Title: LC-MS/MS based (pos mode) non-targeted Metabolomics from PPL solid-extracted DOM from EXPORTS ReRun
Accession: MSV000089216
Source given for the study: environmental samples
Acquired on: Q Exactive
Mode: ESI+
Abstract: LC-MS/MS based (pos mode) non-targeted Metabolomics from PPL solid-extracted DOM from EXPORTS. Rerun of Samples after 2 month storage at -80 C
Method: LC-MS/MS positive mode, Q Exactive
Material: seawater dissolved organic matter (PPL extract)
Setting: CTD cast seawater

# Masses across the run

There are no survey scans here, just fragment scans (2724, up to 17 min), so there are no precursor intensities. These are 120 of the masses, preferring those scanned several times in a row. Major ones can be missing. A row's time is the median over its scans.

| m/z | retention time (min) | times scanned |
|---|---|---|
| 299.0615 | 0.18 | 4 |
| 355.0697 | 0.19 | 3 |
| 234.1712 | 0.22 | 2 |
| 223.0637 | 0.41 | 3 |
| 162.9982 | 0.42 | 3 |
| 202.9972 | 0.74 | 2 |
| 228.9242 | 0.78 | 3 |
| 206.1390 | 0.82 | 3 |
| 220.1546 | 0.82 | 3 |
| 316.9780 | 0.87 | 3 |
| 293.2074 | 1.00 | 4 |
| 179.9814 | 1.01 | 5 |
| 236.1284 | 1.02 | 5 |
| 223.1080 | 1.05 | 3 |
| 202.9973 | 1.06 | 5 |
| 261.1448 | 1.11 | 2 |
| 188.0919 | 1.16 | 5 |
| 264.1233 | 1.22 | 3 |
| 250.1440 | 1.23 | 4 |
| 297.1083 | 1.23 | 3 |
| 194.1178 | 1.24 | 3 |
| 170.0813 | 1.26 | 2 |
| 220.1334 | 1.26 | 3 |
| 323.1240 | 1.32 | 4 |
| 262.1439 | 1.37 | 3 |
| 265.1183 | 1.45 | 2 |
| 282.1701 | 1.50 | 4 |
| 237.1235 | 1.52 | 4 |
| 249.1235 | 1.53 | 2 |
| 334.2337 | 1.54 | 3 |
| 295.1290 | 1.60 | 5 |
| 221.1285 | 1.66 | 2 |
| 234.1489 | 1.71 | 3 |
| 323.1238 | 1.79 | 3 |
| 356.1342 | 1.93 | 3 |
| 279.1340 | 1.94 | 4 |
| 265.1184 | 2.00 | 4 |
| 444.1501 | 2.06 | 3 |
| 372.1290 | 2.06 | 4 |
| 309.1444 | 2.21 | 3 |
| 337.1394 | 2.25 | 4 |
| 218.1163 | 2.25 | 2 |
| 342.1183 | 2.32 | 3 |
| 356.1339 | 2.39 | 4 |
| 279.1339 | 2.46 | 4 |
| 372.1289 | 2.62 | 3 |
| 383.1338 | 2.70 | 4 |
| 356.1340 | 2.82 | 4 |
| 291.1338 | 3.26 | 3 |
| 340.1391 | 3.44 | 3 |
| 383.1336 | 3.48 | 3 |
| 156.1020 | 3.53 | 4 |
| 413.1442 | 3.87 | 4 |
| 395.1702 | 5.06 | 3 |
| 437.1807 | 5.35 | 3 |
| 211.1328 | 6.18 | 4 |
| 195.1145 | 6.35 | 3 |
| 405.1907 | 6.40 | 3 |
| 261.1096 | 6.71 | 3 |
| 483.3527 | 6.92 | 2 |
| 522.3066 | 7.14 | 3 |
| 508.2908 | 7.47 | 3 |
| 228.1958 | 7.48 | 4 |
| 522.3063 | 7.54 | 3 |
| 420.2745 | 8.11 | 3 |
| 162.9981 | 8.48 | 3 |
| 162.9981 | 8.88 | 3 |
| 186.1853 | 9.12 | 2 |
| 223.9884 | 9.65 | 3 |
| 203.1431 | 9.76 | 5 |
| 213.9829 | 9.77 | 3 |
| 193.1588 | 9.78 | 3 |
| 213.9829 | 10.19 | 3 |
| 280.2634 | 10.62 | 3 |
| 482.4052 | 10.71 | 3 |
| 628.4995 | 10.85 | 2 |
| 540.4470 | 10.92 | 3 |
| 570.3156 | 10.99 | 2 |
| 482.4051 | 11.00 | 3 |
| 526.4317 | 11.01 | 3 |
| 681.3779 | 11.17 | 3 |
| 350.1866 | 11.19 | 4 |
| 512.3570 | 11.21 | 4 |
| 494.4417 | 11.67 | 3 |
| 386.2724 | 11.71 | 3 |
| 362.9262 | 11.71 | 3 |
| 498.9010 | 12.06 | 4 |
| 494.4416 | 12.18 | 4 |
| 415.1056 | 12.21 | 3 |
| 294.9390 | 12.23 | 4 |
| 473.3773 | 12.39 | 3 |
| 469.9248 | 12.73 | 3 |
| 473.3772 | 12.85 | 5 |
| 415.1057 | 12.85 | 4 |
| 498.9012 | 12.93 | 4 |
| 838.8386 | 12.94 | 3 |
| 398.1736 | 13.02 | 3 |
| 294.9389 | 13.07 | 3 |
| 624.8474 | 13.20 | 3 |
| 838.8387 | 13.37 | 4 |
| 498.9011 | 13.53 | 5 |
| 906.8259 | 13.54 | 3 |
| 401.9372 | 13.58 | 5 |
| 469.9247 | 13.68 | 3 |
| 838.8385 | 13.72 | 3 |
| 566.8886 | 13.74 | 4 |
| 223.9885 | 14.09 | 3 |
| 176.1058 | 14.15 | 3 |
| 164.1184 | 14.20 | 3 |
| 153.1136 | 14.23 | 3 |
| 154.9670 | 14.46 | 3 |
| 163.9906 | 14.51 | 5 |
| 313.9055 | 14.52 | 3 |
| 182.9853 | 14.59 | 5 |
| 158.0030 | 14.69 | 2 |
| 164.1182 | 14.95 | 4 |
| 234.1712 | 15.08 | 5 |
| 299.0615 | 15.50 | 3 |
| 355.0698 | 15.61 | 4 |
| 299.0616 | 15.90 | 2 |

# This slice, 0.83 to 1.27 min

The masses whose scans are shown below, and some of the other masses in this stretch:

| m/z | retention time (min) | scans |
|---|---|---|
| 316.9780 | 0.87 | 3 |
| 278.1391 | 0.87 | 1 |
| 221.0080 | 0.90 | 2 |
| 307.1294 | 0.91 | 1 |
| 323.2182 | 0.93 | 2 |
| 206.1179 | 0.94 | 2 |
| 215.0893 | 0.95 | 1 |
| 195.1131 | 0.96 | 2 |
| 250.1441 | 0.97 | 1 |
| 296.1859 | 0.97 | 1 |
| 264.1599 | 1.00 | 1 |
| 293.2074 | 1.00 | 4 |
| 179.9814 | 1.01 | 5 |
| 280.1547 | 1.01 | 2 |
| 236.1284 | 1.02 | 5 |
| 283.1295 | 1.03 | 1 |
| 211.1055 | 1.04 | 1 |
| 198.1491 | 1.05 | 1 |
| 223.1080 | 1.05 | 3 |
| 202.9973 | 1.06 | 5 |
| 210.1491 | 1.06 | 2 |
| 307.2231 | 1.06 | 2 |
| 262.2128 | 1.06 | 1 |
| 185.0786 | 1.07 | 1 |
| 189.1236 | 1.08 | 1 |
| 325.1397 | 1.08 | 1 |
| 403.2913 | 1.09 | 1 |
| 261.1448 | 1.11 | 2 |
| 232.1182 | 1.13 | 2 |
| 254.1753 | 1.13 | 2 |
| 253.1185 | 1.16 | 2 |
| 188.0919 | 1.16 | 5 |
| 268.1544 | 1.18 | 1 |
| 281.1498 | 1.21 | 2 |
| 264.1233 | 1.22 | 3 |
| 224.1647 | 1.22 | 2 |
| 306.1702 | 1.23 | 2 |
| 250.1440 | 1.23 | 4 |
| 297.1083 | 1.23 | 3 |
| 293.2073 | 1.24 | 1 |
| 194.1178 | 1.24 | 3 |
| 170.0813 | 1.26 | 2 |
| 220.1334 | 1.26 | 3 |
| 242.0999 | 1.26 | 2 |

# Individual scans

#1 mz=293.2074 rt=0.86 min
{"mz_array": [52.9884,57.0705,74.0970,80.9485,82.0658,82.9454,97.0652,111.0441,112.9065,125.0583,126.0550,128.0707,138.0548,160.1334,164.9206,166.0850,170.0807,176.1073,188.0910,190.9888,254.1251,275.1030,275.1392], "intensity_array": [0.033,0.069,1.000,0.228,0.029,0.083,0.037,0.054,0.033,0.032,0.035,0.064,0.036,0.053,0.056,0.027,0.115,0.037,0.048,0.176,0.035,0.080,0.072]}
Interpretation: Fragments with one fitting formula: 160.1334 C8H18NO2+, 74.0970 C4H12N+. Candidate ion formulas, none certain: C13H29N2O5+ 0.12. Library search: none.

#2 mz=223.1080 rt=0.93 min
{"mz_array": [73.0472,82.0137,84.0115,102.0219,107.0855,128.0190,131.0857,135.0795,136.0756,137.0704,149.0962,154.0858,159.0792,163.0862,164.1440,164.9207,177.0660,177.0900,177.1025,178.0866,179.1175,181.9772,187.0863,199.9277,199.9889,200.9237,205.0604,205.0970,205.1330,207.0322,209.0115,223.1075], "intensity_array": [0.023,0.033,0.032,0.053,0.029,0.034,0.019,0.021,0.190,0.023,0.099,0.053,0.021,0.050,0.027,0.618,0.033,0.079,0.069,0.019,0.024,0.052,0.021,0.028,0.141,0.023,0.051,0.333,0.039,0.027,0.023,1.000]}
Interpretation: Tentative composition C11H15N2O3+.

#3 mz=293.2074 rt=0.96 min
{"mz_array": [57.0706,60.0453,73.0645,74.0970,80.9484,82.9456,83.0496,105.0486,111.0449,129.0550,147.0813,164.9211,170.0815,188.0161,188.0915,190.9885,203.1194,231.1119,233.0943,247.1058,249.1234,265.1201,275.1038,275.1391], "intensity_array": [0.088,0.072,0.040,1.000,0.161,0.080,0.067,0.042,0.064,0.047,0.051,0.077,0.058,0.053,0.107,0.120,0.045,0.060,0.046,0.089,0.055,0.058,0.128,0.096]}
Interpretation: Fragments with one fitting formula: 83.0496 C5H7O+, 74.0970 C4H12N+. No formula scored well. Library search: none.

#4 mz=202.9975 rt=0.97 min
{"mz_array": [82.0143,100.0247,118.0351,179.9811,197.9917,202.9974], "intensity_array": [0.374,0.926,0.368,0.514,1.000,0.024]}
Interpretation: Reads as magnesium adduct ion (MgC4H7N2O4S+). (p = 0.50)

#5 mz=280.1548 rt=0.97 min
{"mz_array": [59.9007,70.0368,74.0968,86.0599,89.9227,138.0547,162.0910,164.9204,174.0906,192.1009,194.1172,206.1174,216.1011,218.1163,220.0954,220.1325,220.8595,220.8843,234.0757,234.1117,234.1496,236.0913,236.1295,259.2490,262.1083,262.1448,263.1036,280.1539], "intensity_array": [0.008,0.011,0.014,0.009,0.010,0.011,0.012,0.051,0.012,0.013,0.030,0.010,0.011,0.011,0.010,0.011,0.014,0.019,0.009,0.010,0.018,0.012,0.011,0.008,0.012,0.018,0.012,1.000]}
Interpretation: Ion formula C15H22NO4+; adduct and structure open. This scan alone may not settle the call.

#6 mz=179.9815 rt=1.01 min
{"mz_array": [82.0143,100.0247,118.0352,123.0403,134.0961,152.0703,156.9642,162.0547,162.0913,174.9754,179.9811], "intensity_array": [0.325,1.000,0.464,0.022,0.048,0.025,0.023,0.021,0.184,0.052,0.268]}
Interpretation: Mass differences fit SO3 to 100.0247. No formula scored well. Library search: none.

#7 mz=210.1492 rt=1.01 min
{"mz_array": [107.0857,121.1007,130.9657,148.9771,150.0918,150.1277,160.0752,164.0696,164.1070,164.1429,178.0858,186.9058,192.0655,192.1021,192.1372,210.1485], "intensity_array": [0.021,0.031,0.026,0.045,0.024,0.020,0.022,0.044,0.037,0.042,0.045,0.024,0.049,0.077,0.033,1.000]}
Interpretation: Tentative composition C12H20NO2+.

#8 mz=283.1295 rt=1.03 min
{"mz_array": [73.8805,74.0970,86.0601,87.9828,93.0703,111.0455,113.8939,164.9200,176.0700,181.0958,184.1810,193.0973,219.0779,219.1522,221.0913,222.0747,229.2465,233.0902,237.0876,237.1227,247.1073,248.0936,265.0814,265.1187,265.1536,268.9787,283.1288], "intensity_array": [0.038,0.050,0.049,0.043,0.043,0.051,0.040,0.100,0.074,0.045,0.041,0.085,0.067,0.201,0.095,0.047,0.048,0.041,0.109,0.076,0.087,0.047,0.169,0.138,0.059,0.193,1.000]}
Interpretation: Tentative composition C13H19N2O5+. This scan alone may not settle the call.

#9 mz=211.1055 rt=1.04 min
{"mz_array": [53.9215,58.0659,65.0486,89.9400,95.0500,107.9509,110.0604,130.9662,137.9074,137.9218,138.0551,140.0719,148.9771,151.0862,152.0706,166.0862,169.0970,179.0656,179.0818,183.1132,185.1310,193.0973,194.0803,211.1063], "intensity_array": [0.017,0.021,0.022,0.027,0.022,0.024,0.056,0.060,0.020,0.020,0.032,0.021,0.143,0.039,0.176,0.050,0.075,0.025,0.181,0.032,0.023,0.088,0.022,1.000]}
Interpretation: Ion formula C8H16N2NaO3+; adduct and structure open. This ion alone may not settle the call.

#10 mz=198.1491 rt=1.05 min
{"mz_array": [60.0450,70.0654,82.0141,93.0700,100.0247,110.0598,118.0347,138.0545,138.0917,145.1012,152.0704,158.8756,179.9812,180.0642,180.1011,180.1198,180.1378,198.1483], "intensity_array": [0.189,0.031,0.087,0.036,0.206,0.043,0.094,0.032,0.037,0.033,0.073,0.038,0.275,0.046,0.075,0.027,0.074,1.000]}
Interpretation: Tentative composition C11H20NO2+. Possibly formed in the source.

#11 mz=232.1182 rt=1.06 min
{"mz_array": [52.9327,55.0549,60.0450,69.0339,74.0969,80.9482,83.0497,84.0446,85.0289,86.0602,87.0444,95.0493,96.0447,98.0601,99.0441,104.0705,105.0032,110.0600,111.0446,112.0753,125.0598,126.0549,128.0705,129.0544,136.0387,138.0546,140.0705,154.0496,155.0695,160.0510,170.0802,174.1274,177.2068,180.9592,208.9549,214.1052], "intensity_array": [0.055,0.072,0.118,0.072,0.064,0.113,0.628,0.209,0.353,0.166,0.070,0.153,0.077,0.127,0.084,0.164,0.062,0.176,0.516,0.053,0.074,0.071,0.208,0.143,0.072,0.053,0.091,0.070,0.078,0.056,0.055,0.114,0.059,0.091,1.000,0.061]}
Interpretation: Tentative composition C10H18NO5+. This ion alone may not settle the call. (p = 0.57).
Fragment ions: 55.0549 C4H7+; 60.0450 C2H6NO+; 69.0339 C4H5O+; 74.0969 C4H12N+; 83.0497 C5H7O+; 84.0446 C4H6NO+; 85.0289 C4H5O2+; 86.0602 C4H8NO+; 87.0444 C4H7O2+; 95.0493 C6H7O+; 96.0447 C5H6NO+; 98.0601 C5H8NO+; 99.0441 C5H7O2+; 104.0705 C4H10NO2+; 110.0600 C6H8NO+; 111.0446 C6H7O2+; 112.0753 C6H10NO+; 125.0598 C7H9O2+; 126.0549 C6H8NO2+; 128.0705 C6H10NO2+; 129.0544 C6H9O3+; 138.0546 C7H8NO2+; 140.0705 C7H10NO2+ (C3H8O3 lost); 154.0496 C7H8NO3+

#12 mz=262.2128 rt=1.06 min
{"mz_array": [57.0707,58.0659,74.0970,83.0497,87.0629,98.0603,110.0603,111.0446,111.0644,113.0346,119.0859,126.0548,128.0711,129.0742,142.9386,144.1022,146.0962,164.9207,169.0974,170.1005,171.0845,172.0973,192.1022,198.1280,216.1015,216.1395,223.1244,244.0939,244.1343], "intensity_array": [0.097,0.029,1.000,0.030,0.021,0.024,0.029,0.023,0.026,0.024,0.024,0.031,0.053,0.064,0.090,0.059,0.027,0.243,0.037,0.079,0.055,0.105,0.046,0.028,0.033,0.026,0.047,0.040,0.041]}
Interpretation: Fragments with one fitting formula: 144.1022 C7H14NO2+, 74.0970 C4H12N+. No formula scored well. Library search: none.

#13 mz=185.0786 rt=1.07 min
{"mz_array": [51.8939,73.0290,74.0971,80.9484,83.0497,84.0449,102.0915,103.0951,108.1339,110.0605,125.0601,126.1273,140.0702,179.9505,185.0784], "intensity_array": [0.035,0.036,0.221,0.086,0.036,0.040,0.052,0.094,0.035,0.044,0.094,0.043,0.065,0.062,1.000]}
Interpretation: Fragments with one fitting formula: 110.0605 C6H8NO+, 73.0290 C3H5O2+. No formula scored well. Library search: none.

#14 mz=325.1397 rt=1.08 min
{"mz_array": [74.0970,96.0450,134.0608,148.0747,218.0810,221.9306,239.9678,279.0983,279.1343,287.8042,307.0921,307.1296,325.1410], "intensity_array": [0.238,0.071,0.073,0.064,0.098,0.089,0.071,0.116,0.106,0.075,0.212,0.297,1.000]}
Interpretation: Tentative composition C15H21N2O6+. (p = 0.64).
Fragment ions: 74.0970 C4H12N+; 96.0450 C5H6NO+; 134.0608 C8H8NO+; 218.0810 C12H12NO3+; 279.0983 C13H15N2O5+ (C2H6O lost); 279.1343 C14H19N2O4+ (CH2O2 lost); 307.1296 C15H19N2O5+ (H2O lost); 325.1410 precursor

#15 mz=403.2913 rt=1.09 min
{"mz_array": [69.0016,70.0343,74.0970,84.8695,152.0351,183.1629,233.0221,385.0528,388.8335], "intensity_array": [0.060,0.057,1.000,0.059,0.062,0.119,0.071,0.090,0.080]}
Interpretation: Fragments with one fitting formula: 74.0970 C4H12N+. Candidate ion formulas, none certain: C19H39N4O5+ 0.09. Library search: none.

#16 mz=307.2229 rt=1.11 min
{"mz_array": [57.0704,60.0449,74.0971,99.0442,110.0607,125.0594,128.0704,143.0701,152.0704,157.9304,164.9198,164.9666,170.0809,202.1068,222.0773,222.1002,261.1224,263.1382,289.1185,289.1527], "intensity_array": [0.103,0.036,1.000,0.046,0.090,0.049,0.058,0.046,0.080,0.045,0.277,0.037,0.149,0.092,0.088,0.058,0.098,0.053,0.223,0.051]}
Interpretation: Fragments with one fitting formula: 74.0971 C4H12N+, 57.0704 C4H9+. No formula scored well. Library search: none.

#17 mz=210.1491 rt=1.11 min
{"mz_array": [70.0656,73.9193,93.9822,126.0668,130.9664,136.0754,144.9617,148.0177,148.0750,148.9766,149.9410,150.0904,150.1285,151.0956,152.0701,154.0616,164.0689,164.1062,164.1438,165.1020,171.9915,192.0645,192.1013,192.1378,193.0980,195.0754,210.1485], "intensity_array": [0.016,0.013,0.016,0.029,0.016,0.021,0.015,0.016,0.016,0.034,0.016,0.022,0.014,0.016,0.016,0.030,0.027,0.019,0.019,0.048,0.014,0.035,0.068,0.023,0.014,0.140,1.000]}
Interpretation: Ion formula C12H20NO2+; adduct and structure open. This scan alone may not settle the call.

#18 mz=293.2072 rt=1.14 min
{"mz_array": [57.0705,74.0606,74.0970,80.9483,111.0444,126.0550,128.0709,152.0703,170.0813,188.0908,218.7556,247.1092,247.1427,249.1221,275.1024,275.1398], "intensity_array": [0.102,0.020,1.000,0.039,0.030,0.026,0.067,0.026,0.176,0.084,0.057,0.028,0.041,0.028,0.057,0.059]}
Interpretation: Tentative composition C13H29N2O5+. This ion alone may not settle the call. (p = 0.71).
Fragment ions: 57.0705 C4H9+; 74.0970 C4H12N+; 128.0709 C6H10NO2+

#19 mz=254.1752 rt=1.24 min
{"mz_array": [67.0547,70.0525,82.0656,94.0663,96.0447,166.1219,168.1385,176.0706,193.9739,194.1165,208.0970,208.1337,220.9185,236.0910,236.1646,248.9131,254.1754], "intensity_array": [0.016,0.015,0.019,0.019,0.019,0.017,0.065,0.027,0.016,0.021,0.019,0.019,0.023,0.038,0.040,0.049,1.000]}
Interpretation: Ion C14H24NO3+, likely [M+H]+ of C14H23NO3; structure open.

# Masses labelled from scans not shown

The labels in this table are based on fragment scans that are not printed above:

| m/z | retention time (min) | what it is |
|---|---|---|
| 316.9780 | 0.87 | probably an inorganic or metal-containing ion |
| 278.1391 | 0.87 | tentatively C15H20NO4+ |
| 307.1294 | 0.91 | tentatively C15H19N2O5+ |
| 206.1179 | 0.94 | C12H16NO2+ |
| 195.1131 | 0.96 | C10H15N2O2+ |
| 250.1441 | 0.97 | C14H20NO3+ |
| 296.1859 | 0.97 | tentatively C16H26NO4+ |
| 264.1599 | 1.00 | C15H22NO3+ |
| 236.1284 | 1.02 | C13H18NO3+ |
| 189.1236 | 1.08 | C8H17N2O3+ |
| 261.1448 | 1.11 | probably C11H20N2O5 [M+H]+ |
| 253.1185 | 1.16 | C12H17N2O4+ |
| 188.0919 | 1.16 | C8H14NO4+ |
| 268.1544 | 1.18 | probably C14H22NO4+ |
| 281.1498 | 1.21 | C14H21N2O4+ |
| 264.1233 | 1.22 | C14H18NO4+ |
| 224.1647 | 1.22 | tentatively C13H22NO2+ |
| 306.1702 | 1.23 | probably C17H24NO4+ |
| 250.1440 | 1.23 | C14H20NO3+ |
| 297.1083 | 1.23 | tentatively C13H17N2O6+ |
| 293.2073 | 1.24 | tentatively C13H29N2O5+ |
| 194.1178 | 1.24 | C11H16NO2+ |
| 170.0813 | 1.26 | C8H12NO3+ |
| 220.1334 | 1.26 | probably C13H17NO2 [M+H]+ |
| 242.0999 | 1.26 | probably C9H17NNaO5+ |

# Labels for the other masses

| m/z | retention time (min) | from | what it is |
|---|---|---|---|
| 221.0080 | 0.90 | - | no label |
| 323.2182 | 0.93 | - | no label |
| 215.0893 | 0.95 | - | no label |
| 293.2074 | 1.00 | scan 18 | tentatively C13H29N2O5+ |
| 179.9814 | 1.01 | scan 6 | no label |
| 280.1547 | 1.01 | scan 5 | probably C15H22NO4+ |
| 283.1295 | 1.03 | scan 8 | tentatively C13H19N2O5+ |
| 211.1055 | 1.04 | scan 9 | probably C8H16N2NaO3+ |
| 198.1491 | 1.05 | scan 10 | tentatively C11H20NO2+ |
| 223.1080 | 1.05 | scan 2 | tentatively C11H15N2O3+ |
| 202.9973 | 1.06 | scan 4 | probably a magnesium adduct ion |
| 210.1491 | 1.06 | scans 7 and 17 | tentatively C12H20NO2+ |
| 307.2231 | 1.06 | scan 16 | no label |
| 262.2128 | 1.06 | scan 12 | no label |
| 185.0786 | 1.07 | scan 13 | no label |
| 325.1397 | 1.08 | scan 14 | tentatively C15H21N2O6+ |
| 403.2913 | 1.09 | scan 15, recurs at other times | no label (perhaps background, or a peak's tail) |
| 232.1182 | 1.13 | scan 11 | tentatively C10H18NO5+ |
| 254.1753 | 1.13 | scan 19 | probably C14H23NO3 [M+H]+ |